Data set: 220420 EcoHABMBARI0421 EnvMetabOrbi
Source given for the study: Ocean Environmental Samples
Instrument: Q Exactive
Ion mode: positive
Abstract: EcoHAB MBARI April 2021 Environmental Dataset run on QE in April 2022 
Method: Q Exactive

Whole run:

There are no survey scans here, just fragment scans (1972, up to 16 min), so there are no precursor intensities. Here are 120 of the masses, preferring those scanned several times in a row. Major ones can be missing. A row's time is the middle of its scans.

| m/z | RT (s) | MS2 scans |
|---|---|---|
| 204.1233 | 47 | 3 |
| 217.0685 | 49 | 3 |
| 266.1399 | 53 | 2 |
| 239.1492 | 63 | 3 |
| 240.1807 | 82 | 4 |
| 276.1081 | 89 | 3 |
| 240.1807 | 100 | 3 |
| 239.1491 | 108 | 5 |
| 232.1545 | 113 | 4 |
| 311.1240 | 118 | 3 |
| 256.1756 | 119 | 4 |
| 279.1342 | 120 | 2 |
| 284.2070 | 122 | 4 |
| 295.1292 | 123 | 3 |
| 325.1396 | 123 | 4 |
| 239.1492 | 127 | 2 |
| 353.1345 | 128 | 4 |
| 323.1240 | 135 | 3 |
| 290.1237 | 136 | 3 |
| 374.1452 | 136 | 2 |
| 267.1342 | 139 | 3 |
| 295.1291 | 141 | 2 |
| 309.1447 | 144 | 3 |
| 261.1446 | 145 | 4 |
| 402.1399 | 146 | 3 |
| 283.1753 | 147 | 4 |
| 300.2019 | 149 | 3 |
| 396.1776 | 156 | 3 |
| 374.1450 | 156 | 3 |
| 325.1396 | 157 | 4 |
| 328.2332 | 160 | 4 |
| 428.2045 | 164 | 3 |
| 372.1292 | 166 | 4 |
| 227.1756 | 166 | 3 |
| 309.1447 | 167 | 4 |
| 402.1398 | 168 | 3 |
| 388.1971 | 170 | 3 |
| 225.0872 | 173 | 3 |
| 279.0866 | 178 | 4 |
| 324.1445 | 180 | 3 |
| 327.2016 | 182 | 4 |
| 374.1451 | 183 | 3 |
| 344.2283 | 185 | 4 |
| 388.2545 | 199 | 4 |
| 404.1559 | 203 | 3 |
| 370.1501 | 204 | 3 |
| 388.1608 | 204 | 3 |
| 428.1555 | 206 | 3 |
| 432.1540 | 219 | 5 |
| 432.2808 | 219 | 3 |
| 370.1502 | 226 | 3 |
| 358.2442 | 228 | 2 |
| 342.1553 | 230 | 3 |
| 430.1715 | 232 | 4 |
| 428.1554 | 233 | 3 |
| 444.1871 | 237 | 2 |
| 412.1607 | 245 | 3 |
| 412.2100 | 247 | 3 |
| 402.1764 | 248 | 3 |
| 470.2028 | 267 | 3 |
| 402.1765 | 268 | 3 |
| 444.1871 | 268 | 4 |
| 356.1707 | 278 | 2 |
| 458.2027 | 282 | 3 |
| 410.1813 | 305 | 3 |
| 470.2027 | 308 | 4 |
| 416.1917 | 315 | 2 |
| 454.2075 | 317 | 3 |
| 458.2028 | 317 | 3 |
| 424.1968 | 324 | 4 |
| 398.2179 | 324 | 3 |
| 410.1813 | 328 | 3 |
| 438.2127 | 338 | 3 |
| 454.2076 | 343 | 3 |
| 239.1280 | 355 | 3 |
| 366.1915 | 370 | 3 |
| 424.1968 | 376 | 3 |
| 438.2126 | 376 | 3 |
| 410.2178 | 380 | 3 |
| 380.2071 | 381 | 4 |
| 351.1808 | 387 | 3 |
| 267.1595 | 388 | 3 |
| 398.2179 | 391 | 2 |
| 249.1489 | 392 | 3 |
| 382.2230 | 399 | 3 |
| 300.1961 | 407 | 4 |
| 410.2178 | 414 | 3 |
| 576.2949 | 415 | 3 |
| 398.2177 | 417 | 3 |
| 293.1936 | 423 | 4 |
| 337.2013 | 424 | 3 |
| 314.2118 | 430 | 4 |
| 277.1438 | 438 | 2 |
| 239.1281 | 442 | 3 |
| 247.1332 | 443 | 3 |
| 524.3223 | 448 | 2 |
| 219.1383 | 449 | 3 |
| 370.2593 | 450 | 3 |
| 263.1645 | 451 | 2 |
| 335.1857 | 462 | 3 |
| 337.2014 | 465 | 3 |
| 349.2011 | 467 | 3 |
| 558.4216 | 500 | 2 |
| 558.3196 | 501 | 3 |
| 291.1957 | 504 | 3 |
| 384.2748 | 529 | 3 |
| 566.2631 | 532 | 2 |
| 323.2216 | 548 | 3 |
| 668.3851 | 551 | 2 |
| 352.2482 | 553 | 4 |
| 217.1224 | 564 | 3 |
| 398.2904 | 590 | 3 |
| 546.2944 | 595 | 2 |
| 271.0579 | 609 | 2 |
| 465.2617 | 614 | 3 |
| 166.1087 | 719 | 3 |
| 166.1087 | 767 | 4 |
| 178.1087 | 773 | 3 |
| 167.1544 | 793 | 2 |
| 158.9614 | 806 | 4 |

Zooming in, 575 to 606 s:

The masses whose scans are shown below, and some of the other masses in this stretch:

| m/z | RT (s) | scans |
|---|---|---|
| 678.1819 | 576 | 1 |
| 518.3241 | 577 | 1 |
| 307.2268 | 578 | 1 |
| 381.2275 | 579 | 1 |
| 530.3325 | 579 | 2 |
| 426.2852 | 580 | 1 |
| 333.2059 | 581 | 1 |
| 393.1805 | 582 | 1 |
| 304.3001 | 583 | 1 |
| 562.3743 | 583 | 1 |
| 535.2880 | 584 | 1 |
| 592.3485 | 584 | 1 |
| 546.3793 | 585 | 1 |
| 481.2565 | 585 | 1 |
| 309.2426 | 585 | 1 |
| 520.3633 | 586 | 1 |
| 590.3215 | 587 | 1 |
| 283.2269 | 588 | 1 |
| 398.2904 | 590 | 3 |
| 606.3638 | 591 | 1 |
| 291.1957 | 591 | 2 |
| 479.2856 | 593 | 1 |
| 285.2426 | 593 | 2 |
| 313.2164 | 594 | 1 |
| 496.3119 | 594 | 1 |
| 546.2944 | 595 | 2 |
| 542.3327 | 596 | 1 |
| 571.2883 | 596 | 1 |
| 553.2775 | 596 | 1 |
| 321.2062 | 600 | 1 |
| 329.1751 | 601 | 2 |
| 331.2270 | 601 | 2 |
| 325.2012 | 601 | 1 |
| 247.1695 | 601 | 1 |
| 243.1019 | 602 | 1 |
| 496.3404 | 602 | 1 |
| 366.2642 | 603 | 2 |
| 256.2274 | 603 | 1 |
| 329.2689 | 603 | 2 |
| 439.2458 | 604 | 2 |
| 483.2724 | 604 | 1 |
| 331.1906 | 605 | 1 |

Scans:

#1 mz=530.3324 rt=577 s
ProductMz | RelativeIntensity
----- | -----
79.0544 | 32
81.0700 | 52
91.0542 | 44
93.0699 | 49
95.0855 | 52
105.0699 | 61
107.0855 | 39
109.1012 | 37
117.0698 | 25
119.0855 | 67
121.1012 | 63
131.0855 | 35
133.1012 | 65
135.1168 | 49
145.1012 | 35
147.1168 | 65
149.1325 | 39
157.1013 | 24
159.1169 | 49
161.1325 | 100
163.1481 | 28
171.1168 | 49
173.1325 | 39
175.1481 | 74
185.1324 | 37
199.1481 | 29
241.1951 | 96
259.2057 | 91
Ion C27H48NO9+, likely [M+NH4]+ of C27H44O9; structure open.
Assigned peaks: 259.2057 = C18H27O+; 241.1951 = C18H25+; 199.1481 = C15H19+; 185.1324 = C14H17+; 175.1481 = C13H19+; 173.1325 = C13H17+; 171.1168 = C13H15+; 163.1481 = C12H19+; 161.1325 = C12H17+; 159.1169 = C12H15+; 157.1013 = C12H13+; 149.1325 = C11H17+; 147.1168 = C11H15+; 145.1012 = C11H13+; 135.1168 = C10H15+; 133.1012 = C10H13+; 131.0855 = C10H11+; 121.1012 = C9H13+; 119.0855 = C9H11+; 117.0698 = C9H9+; 109.1012 = C8H13+; 107.0855 = C8H11+; 105.0699 = C8H9+; 95.0855 = C7H11+; 93.0699 = C7H9+; 91.0542 = C7H7+; 81.0700 = C6H9+; 79.0544 = C6H7+

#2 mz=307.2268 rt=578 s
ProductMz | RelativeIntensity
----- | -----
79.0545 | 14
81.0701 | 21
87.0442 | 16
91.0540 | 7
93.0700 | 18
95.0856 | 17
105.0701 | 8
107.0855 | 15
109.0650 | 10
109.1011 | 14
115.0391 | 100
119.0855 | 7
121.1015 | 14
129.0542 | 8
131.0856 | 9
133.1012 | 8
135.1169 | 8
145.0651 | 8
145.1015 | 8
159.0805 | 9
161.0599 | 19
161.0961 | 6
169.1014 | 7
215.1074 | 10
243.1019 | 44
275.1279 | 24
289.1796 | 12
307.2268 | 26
The ion is C19H31O3+.
Assigned peaks: 307.2268 = C19H31O3+ precursor; 161.0961 = C11H13O+; 161.0599 = C10H9O2+; 159.0805 = C11H11O+; 145.1015 = C11H13+; 145.0651 = C10H9O+; 135.1169 = C10H15+; 133.1012 = C10H13+; 131.0856 = C10H11+; 129.0542 = C6H9O3+; 121.1015 = C9H13+; 119.0855 = C9H11+; 115.0391 = C5H7O3+; 109.1011 = C8H13+; 109.0650 = C7H9O+; 107.0855 = C8H11+; 105.0701 = C8H9+; 95.0856 = C7H11+; 93.0700 = C7H9+; 91.0540 = C7H7+; 87.0442 = C4H7O2+; 81.0701 = C6H9+; 79.0545 = C6H7+

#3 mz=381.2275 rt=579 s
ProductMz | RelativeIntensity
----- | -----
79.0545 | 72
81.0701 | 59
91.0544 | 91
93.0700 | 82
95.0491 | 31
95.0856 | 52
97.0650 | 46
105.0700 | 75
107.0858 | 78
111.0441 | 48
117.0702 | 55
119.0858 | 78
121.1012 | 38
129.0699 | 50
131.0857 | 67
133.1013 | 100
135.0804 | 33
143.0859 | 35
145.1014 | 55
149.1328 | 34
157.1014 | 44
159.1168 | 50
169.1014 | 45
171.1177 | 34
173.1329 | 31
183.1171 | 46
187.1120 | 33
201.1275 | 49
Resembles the [M+H]+ spectrum of a known compound (CC1C2=CC(=O)OC2(O)CC2C1C(O)CC1C(C)(CO)CCCC21C, m/z 351.2166); the precursor differs by +CH2O. So [M+H]+ of C21H32O6. The scaffold is a hypothesis.
Assigned peaks: 201.1275 = C14H17O+; 187.1120 = C13H15O+; 183.1171 = C14H15+; 173.1329 = C13H17+; 171.1177 = C13H15+; 169.1014 = C13H13+; 159.1168 = C12H15+; 157.1014 = C12H13+; 145.1014 = C11H13+; 143.0859 = C11H11+; 135.0804 = C9H11O+; 133.1013 = C10H13+; 131.0857 = C10H11+; 129.0699 = C10H9+; 121.1012 = C9H13+; 119.0858 = C9H11+; 117.0702 = C9H9+; 111.0441 = C6H7O2+; 107.0858 = C8H11+; 105.0700 = C8H9+; 97.0650 = C6H9O+; 95.0856 = C7H11+; 95.0491 = C6H7O+; 93.0700 = C7H9+; 91.0544 = C7H7+; 81.0701 = C6H9+; 79.0545 = C6H7+

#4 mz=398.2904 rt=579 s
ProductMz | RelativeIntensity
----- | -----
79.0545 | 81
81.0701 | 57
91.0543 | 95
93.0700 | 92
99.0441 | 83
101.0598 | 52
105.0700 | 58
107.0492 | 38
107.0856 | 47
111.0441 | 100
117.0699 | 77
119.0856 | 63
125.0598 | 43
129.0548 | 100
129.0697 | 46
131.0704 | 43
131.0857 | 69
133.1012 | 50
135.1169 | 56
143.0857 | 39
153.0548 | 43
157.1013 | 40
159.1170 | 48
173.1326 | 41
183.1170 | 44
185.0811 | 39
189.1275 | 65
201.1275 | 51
The ion is C22H40NO5+.
Assigned peaks: 201.1275 = C14H17O+; 189.1275 = C13H17O+; 185.0811 = C9H13O4+; 183.1170 = C14H15+; 173.1326 = C13H17+; 159.1170 = C12H15+; 157.1013 = C12H13+; 153.0548 = C8H9O3+; 143.0857 = C11H11+; 135.1169 = C10H15+; 133.1012 = C10H13+; 131.0857 = C10H11+; 131.0704 = C6H11O3+; 129.0697 = C10H9+; 129.0548 = C6H9O3+; 125.0598 = C7H9O2+; 119.0856 = C9H11+; 117.0699 = C9H9+; 111.0441 = C6H7O2+; 107.0856 = C8H11+; 107.0492 = C7H7O+; 105.0700 = C8H9+; 101.0598 = C5H9O2+; 99.0441 = C5H7O2+; 93.0700 = C7H9+; 91.0543 = C7H7+; 81.0701 = C6H9+; 79.0545 = C6H7+

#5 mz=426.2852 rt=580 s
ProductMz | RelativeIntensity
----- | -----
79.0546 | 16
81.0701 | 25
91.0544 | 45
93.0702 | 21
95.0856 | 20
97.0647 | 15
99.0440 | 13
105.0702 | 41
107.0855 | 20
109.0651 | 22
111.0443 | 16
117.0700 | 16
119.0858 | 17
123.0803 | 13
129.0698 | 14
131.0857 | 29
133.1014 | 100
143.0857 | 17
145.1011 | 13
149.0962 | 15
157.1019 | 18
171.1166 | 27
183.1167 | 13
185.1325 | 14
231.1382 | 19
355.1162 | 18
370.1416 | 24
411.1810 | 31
Ion C23H40NO6+, likely [M+NH4]+ of C23H36O6; structure open.
Assigned peaks: 231.1382 = C15H19O2+; 185.1325 = C14H17+; 183.1167 = C14H15+; 171.1166 = C13H15+; 157.1019 = C12H13+; 149.0962 = C10H13O+; 145.1011 = C11H13+; 143.0857 = C11H11+; 133.1014 = C10H13+; 131.0857 = C10H11+; 129.0698 = C10H9+; 123.0803 = C8H11O+; 119.0858 = C9H11+; 117.0700 = C9H9+; 111.0443 = C6H7O2+; 109.0651 = C7H9O+; 107.0855 = C8H11+; 105.0702 = C8H9+; 99.0440 = C5H7O2+; 97.0647 = C6H9O+; 95.0856 = C7H11+; 93.0702 = C7H9+; 91.0544 = C7H7+; 81.0701 = C6H9+; 79.0546 = C6H7+

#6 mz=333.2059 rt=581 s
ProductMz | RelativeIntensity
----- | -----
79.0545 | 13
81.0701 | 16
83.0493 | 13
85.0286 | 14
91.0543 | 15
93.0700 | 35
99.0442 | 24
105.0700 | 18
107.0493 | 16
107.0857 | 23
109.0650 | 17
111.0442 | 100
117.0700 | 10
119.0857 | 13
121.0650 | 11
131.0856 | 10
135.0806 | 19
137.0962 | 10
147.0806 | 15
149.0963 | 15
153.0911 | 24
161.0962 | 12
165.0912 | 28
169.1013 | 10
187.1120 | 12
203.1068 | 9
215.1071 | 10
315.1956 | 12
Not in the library, but it fragments like 21-hydroxyprogesterone64-85-7 (CC12CCC(=O)C=C1CCC1C2CCC2(C)C(C(=O)CO)CCC12) offset by +1.9793 = +O -CH2. Ion C20H29O4+, neutral C20H28O4. Treat the relationship as a lead only.
Assigned peaks: 187.1120 = C13H15O+; 169.1013 = C13H13+; 165.0912 = C10H13O2+; 161.0962 = C11H13O+; 149.0963 = C10H13O+; 147.0806 = C10H11O+; 137.0962 = C9H13O+; 135.0806 = C9H11O+; 131.0856 = C10H11+; 121.0650 = C8H9O+; 119.0857 = C9H11+; 117.0700 = C9H9+; 111.0442 = C6H7O2+; 109.0650 = C7H9O+; 107.0857 = C8H11+; 107.0493 = C7H7O+; 105.0700 = C8H9+; 99.0442 = C5H7O2+; 93.0700 = C7H9+; 91.0543 = C7H7+; 85.0286 = C4H5O2+; 83.0493 = C5H7O+; 81.0701 = C6H9+; 79.0545 = C6H7+

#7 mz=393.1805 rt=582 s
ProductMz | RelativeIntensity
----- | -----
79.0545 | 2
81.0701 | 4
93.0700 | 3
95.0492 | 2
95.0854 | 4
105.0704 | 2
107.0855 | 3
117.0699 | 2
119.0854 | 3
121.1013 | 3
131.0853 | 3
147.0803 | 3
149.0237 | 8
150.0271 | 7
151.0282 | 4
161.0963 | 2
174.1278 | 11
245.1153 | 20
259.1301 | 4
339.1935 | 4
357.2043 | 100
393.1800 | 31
Ion formula probably C20H31ClNaO4+.
Assigned peaks: 393.1800 = C20H31ClNaO4+ precursor; 357.2043 = C20H30NaO4+ (loss of HCl); 259.1301 = C14H20NaO3+; 245.1153 = C13H18NaO3+; 149.0237 = C8H5O3+; 81.0701 = C6H9+

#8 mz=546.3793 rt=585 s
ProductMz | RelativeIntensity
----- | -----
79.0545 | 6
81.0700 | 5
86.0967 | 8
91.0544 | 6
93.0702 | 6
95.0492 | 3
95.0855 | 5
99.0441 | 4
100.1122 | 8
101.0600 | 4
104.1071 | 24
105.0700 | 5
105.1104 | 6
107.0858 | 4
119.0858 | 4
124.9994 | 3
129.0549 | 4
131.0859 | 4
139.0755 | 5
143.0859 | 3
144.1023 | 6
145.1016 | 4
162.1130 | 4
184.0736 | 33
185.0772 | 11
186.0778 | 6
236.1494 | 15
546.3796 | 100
lyso-DGTS or lyso-DGTA betaine lipid; LDGTS 22:6; C32H51NO6; [M+H]+.
Assigned peaks: 546.3796 = C32H52NO6+ precursor; 236.1494 = C10H22NO5+; 162.1130 = C7H16NO3+; 145.1016 = C11H13+; 144.1023 = C7H14NO2+; 143.0859 = C11H11+; 139.0755 = C8H11O2+; 131.0859 = C10H11+; 129.0549 = C6H9O3+; 119.0858 = C9H11+; 107.0858 = C8H11+; 105.0700 = C8H9+; 101.0600 = C5H9O2+; 100.1122 = C6H14N+; 99.0441 = C5H7O2+; 95.0855 = C7H11+; 95.0492 = C6H7O+; 93.0702 = C7H9+; 91.0544 = C7H7+; 81.0700 = C6H9+; 79.0545 = C6H7+

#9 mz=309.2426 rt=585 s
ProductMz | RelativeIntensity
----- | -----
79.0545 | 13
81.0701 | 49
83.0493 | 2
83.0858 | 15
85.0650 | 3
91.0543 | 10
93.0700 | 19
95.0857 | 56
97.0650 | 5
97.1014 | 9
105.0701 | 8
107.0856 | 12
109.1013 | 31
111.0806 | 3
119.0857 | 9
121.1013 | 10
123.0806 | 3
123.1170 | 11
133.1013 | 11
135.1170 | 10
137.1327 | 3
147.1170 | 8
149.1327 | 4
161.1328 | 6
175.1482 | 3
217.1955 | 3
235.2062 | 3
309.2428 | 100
The ion is C19H33O3+. May be an in-source fragment.
Assigned peaks: 309.2428 = C19H33O3+ precursor; 235.2062 = C16H27O+ (loss of C3H6O2); 217.1955 = C16H25+ (loss of C3H8O3); 175.1482 = C13H19+; 161.1328 = C12H17+; 149.1327 = C11H17+; 147.1170 = C11H15+; 137.1327 = C10H17+; 135.1170 = C10H15+; 133.1013 = C10H13+; 123.1170 = C9H15+; 123.0806 = C8H11O+; 121.1013 = C9H13+; 119.0857 = C9H11+; 111.0806 = C7H11O+; 109.1013 = C8H13+; 107.0856 = C8H11+; 105.0701 = C8H9+; 97.1014 = C7H13+; 97.0650 = C6H9O+; 95.0857 = C7H11+; 93.0700 = C7H9+; 91.0543 = C7H7+; 85.0650 = C5H9O+; 83.0858 = C6H11+; 83.0493 = C5H7O+; 81.0701 = C6H9+; 79.0545 = C6H7+

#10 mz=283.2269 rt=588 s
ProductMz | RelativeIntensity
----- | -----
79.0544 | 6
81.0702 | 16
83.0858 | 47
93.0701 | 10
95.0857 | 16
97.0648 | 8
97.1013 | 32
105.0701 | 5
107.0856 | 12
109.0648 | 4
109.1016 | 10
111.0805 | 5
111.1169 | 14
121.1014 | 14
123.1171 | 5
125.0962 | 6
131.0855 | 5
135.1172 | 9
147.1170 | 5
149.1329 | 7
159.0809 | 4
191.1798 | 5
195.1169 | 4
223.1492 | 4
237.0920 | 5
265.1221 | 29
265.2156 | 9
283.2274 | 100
The ion is C17H31O3+.
Assigned peaks: 283.2274 = C17H31O3+ precursor; 265.2156 = C17H29O2+ (loss of H2O); 191.1798 = C14H23+ (loss of C3H8O3); 149.1329 = C11H17+; 147.1170 = C11H15+; 135.1172 = C10H15+; 131.0855 = C10H11+; 125.0962 = C8H13O+; 123.1171 = C9H15+; 121.1014 = C9H13+; 111.1169 = C8H15+; 111.0805 = C7H11O+; 109.1016 = C8H13+; 109.0648 = C7H9O+; 107.0856 = C8H11+; 105.0701 = C8H9+; 97.1013 = C7H13+; 97.0648 = C6H9O+; 95.0857 = C7H11+; 93.0701 = C7H9+; 83.0858 = C6H11+; 81.0702 = C6H9+; 79.0544 = C6H7+

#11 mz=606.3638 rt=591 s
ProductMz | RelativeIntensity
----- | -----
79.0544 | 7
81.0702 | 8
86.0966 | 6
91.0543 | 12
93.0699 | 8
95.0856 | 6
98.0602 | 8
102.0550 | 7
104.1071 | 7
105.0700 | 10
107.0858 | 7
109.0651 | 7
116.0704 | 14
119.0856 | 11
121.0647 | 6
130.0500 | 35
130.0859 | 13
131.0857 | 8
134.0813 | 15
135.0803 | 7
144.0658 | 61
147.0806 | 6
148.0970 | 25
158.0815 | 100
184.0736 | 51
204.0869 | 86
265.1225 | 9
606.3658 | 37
Formula candidates: C33H52NO9+ 0.72. If C33H52NO9+: peaks explained: 265.1225 C18H17O2+, 204.0869 C8H14NO5+, 158.0815 C7H12NO3+, 147.0806 C10H11O+, 135.0803 C9H11O+, 131.0857 C10H11+, 121.0647 C8H9O+, 119.0856 C9H11+, 109.0651 C7H9O+, 107.0858 C8H11+, 105.0700 C8H9+, 95.0856 C7H11+, 93.0699 C7H9+, 91.0543 C7H7+, 81.0702 C6H9+, 79.0544 C6H7+.

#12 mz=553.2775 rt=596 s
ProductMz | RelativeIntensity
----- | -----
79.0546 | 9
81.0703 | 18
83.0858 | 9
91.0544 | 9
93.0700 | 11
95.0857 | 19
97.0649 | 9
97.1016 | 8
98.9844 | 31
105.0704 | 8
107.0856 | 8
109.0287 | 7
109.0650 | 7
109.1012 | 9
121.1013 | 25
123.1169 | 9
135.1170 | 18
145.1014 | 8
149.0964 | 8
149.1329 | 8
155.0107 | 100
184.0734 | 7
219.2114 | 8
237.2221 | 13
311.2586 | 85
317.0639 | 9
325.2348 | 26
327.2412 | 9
A weak lead: LPI 16:1, C25H47O12P, [M+H-H2O]+.
Assigned peaks: 317.0639 = C9H18O10P+; 311.2586 = C19H35O3+; 237.2221 = C16H29O+; 219.2114 = C16H27+; 155.0107 = C3H8O5P+; 149.1329 = C11H17+; 149.0964 = C10H13O+; 145.1014 = C11H13+; 135.1170 = C10H15+; 123.1169 = C9H15+; 121.1013 = C9H13+; 109.1012 = C8H13+; 109.0650 = C7H9O+; 109.0287 = C6H5O2+; 107.0856 = C8H11+; 105.0704 = C8H9+; 98.9844 = H4O4P+; 97.1016 = C7H13+; 97.0649 = C6H9O+; 95.0857 = C7H11+; 93.0700 = C7H9+; 91.0544 = C7H7+; 83.0858 = C6H11+; 81.0703 = C6H9+; 79.0546 = C6H7+

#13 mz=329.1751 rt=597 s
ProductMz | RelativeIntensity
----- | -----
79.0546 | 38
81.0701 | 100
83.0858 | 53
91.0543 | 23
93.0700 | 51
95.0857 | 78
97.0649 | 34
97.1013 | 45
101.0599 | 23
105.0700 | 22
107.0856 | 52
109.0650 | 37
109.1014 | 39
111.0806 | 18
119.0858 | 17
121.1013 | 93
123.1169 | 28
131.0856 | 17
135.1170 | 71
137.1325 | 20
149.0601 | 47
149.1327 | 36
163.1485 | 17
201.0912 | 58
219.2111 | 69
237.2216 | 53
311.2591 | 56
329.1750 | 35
The ion is C20H25O4+. A better scan would help confirm this.
Assigned peaks: 329.1750 = C20H25O4+ precursor; 201.0912 = C13H13O2+; 163.1485 = C12H19+; 149.1327 = C11H17+; 149.0601 = C9H9O2+; 137.1325 = C10H17+; 135.1170 = C10H15+; 131.0856 = C10H11+; 123.1169 = C9H15+; 121.1013 = C9H13+; 119.0858 = C9H11+; 111.0806 = C7H11O+; 109.1014 = C8H13+; 109.0650 = C7H9O+; 107.0856 = C8H11+; 105.0700 = C8H9+; 101.0599 = C5H9O2+; 97.1013 = C7H13+; 97.0649 = C6H9O+; 95.0857 = C7H11+; 93.0700 = C7H9+; 91.0543 = C7H7+; 83.0858 = C6H11+; 81.0701 = C6H9+; 79.0546 = C6H7+

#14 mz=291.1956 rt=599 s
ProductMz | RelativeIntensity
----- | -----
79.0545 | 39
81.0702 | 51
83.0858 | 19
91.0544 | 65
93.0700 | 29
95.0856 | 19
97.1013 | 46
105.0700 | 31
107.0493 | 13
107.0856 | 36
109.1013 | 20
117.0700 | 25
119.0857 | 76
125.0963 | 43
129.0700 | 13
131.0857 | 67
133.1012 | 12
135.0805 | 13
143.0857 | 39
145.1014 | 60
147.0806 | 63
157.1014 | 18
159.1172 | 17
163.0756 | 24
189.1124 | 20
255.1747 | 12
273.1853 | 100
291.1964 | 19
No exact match. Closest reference: FA 18:2;O3 ([M+H-2H2O]+ 293.2111), shifted by -2.0157 (-H2). Ion formula C18H27O3+. Treat the relationship as a lead only.
Assigned peaks: 291.1964 = C18H27O3+ precursor; 273.1853 = C18H25O2+ (loss of H2O); 255.1747 = C18H23O+ (loss of 2 H2O); 159.1172 = C12H15+; 157.1014 = C12H13+; 147.0806 = C10H11O+; 145.1014 = C11H13+; 143.0857 = C11H11+; 135.0805 = C9H11O+; 133.1012 = C10H13+; 131.0857 = C10H11+; 129.0700 = C10H9+; 125.0963 = C8H13O+; 119.0857 = C9H11+; 117.0700 = C9H9+; 109.1013 = C8H13+; 107.0856 = C8H11+; 107.0493 = C7H7O+; 105.0700 = C8H9+; 97.1013 = C7H13+; 95.0856 = C7H11+; 93.0700 = C7H9+; 91.0544 = C7H7+; 83.0858 = C6H11+; 81.0702 = C6H9+; 79.0545 = C6H7+

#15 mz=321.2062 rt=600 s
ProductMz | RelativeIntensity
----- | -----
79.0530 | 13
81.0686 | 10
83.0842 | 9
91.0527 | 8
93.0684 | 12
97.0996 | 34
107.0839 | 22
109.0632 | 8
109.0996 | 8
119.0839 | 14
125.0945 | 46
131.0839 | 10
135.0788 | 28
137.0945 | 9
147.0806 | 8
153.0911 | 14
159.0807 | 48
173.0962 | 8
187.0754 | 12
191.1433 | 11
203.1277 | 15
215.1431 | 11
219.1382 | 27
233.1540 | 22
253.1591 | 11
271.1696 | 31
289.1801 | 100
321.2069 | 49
The ion is C19H29O4+. May be an in-source fragment.
Assigned peaks: 321.2069 = C19H29O4+ precursor; 289.1801 = C18H25O3+ (loss of CH4O); 271.1696 = C18H23O2+; 253.1591 = C18H21O+; 233.1540 = C15H21O2+ (loss of C4H8O2); 219.1382 = C14H19O2+; 215.1431 = C15H19O+; 203.1277 = C10H19O4+; 191.1433 = C13H19O+; 173.0962 = C12H13O+; 159.0807 = C11H11O+; 153.0911 = C9H13O2+; 147.0806 = C10H11O+

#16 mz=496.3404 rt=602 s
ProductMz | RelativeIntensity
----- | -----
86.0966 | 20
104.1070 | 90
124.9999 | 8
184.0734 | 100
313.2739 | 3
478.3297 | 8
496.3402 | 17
Fragments are those of a lysophosphatidylcholine. Mass fits LPC 16:0, C24H50NO7P, as [M+H]+.
Assigned peaks: 496.3402 = C24H51NO7P+ precursor; 478.3297 = C24H49NO6P+ (loss of H2O); 184.0734 = C5H15NO4P+; 124.9999 = C2H6O4P+; 104.1070 = C5H14NO+; 86.0966 = C5H12N+

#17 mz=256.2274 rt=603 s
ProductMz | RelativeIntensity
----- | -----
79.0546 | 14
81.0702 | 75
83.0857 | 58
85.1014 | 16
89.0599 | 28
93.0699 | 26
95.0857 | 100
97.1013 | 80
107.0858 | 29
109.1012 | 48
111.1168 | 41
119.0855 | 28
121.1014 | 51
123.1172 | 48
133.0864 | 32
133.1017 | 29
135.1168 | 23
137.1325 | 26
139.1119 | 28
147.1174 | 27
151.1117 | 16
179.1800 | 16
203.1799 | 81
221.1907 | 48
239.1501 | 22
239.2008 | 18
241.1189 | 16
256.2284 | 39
The ion is C15H30NO2+.
Assigned peaks: 256.2284 = C15H30NO2+ precursor; 239.2008 = C15H27O2+ (loss of NH3); 221.1907 = C15H25O+ (loss of H2O + NH3); 203.1799 = C15H23+ (loss of 2 H2O + NH3); 179.1800 = C13H23+ (loss of C2H7NO2); 139.1119 = C9H15O+; 137.1325 = C10H17+; 135.1168 = C10H15+; 133.1017 = C10H13+; 123.1172 = C9H15+; 121.1014 = C9H13+; 119.0855 = C9H11+; 111.1168 = C8H15+; 109.1012 = C8H13+; 107.0858 = C8H11+; 97.1013 = C7H13+; 95.0857 = C7H11+; 93.0699 = C7H9+; 85.1014 = C6H13+; 83.0857 = C6H11+; 81.0702 = C6H9+; 79.0546 = C6H7+

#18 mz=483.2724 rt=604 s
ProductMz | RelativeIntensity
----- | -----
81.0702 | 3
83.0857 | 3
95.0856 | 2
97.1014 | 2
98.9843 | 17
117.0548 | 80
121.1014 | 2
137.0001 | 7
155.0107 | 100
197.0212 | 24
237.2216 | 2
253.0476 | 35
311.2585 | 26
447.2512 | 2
Lipid LPG 16:1 (C22H43O9P, [M+H]+); chains and positions are not fixed.
Assigned peaks: 311.2585 = C19H35O3+; 253.0476 = C8H14O7P+; 197.0212 = C5H10O6P+; 155.0107 = C3H8O5P+; 137.0001 = C3H6O4P+; 117.0548 = C5H9O3+; 98.9843 = H4O4P+

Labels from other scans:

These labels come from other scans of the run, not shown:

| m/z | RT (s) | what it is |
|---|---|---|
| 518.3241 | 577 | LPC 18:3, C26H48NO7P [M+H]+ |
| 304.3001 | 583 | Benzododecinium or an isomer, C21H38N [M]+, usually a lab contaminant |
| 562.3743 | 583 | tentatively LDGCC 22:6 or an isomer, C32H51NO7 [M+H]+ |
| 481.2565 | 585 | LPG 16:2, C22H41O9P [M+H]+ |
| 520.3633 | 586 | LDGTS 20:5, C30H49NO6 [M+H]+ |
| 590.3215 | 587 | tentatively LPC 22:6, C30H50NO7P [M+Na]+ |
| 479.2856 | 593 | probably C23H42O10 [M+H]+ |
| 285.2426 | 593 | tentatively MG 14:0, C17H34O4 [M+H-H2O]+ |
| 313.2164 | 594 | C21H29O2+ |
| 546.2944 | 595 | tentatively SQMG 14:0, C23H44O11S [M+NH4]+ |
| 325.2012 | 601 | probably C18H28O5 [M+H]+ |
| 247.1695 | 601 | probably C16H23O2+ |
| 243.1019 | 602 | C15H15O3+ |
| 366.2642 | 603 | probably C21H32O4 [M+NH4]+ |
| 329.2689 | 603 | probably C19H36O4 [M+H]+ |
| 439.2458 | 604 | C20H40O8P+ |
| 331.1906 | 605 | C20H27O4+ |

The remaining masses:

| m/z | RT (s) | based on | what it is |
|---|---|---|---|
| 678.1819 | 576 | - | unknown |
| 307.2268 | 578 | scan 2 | C19H31O3+ |
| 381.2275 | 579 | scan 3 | probably C21H32O6 [M+H]+ |
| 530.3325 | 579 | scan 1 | probably C27H44O9 [M+NH4]+ |
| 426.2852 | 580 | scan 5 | probably C23H36O6 [M+NH4]+ |
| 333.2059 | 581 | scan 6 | C20H29O4+ |
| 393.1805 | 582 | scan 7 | tentatively C20H31ClNaO4+ |
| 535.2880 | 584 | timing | probably [M+Na]+ of the molecule that gives 530.3325 (C27H44O9) |
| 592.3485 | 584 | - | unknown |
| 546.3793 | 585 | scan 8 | LDGTS 22:6, C32H51NO6 [M+H]+ |
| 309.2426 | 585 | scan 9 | C19H33O3+ |
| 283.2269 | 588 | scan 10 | C17H31O3+ |
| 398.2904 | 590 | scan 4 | C22H40NO5+ |
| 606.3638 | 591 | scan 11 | unknown |
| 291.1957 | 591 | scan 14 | C18H27O3+ |
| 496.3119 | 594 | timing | probably [M+NH4]+ of the molecule that gives 479.2856 (C23H42O10) |
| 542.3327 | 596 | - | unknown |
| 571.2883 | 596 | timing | probably [M+H]+ of the molecule that gives 553.2775 (tentatively LPI 16:1) |
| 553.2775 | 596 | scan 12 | tentatively LPI 16:1, C25H47O12P [M+H-H2O]+ |
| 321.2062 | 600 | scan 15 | C19H29O4+ |
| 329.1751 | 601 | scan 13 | probably C20H25O4+ |
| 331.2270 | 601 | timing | probably [M+H-H2O]+ of the molecule that gives 366.2642 (C21H32O4) |
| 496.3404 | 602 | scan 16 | LPC 16:0, C24H50NO7P [M+H]+ |
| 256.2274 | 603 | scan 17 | C15H30NO2+ |
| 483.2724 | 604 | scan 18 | LPG 16:1, C22H43O9P [M+H]+ |

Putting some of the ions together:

- At 579 s, 2 masses probably come from one molecule, C27H44O9: 530.3325 [M+NH4]+ and 535.2880 [M+Na]+.
- At 593 s, 2 masses probably come from one molecule, C23H42O10: 479.2856 [M+H]+ and 496.3119 [M+NH4]+.
- At 596 s, 2 masses probably come from one molecule, tentatively LPI 16:1 (C25H47O12P): 553.2775 [M+H-H2O]+ and 571.2883 [M+H]+.
- At 603 s, 2 masses probably come from one molecule, C21H32O4: 366.2642 [M+NH4]+ and 331.2270 [M+H-H2O]+.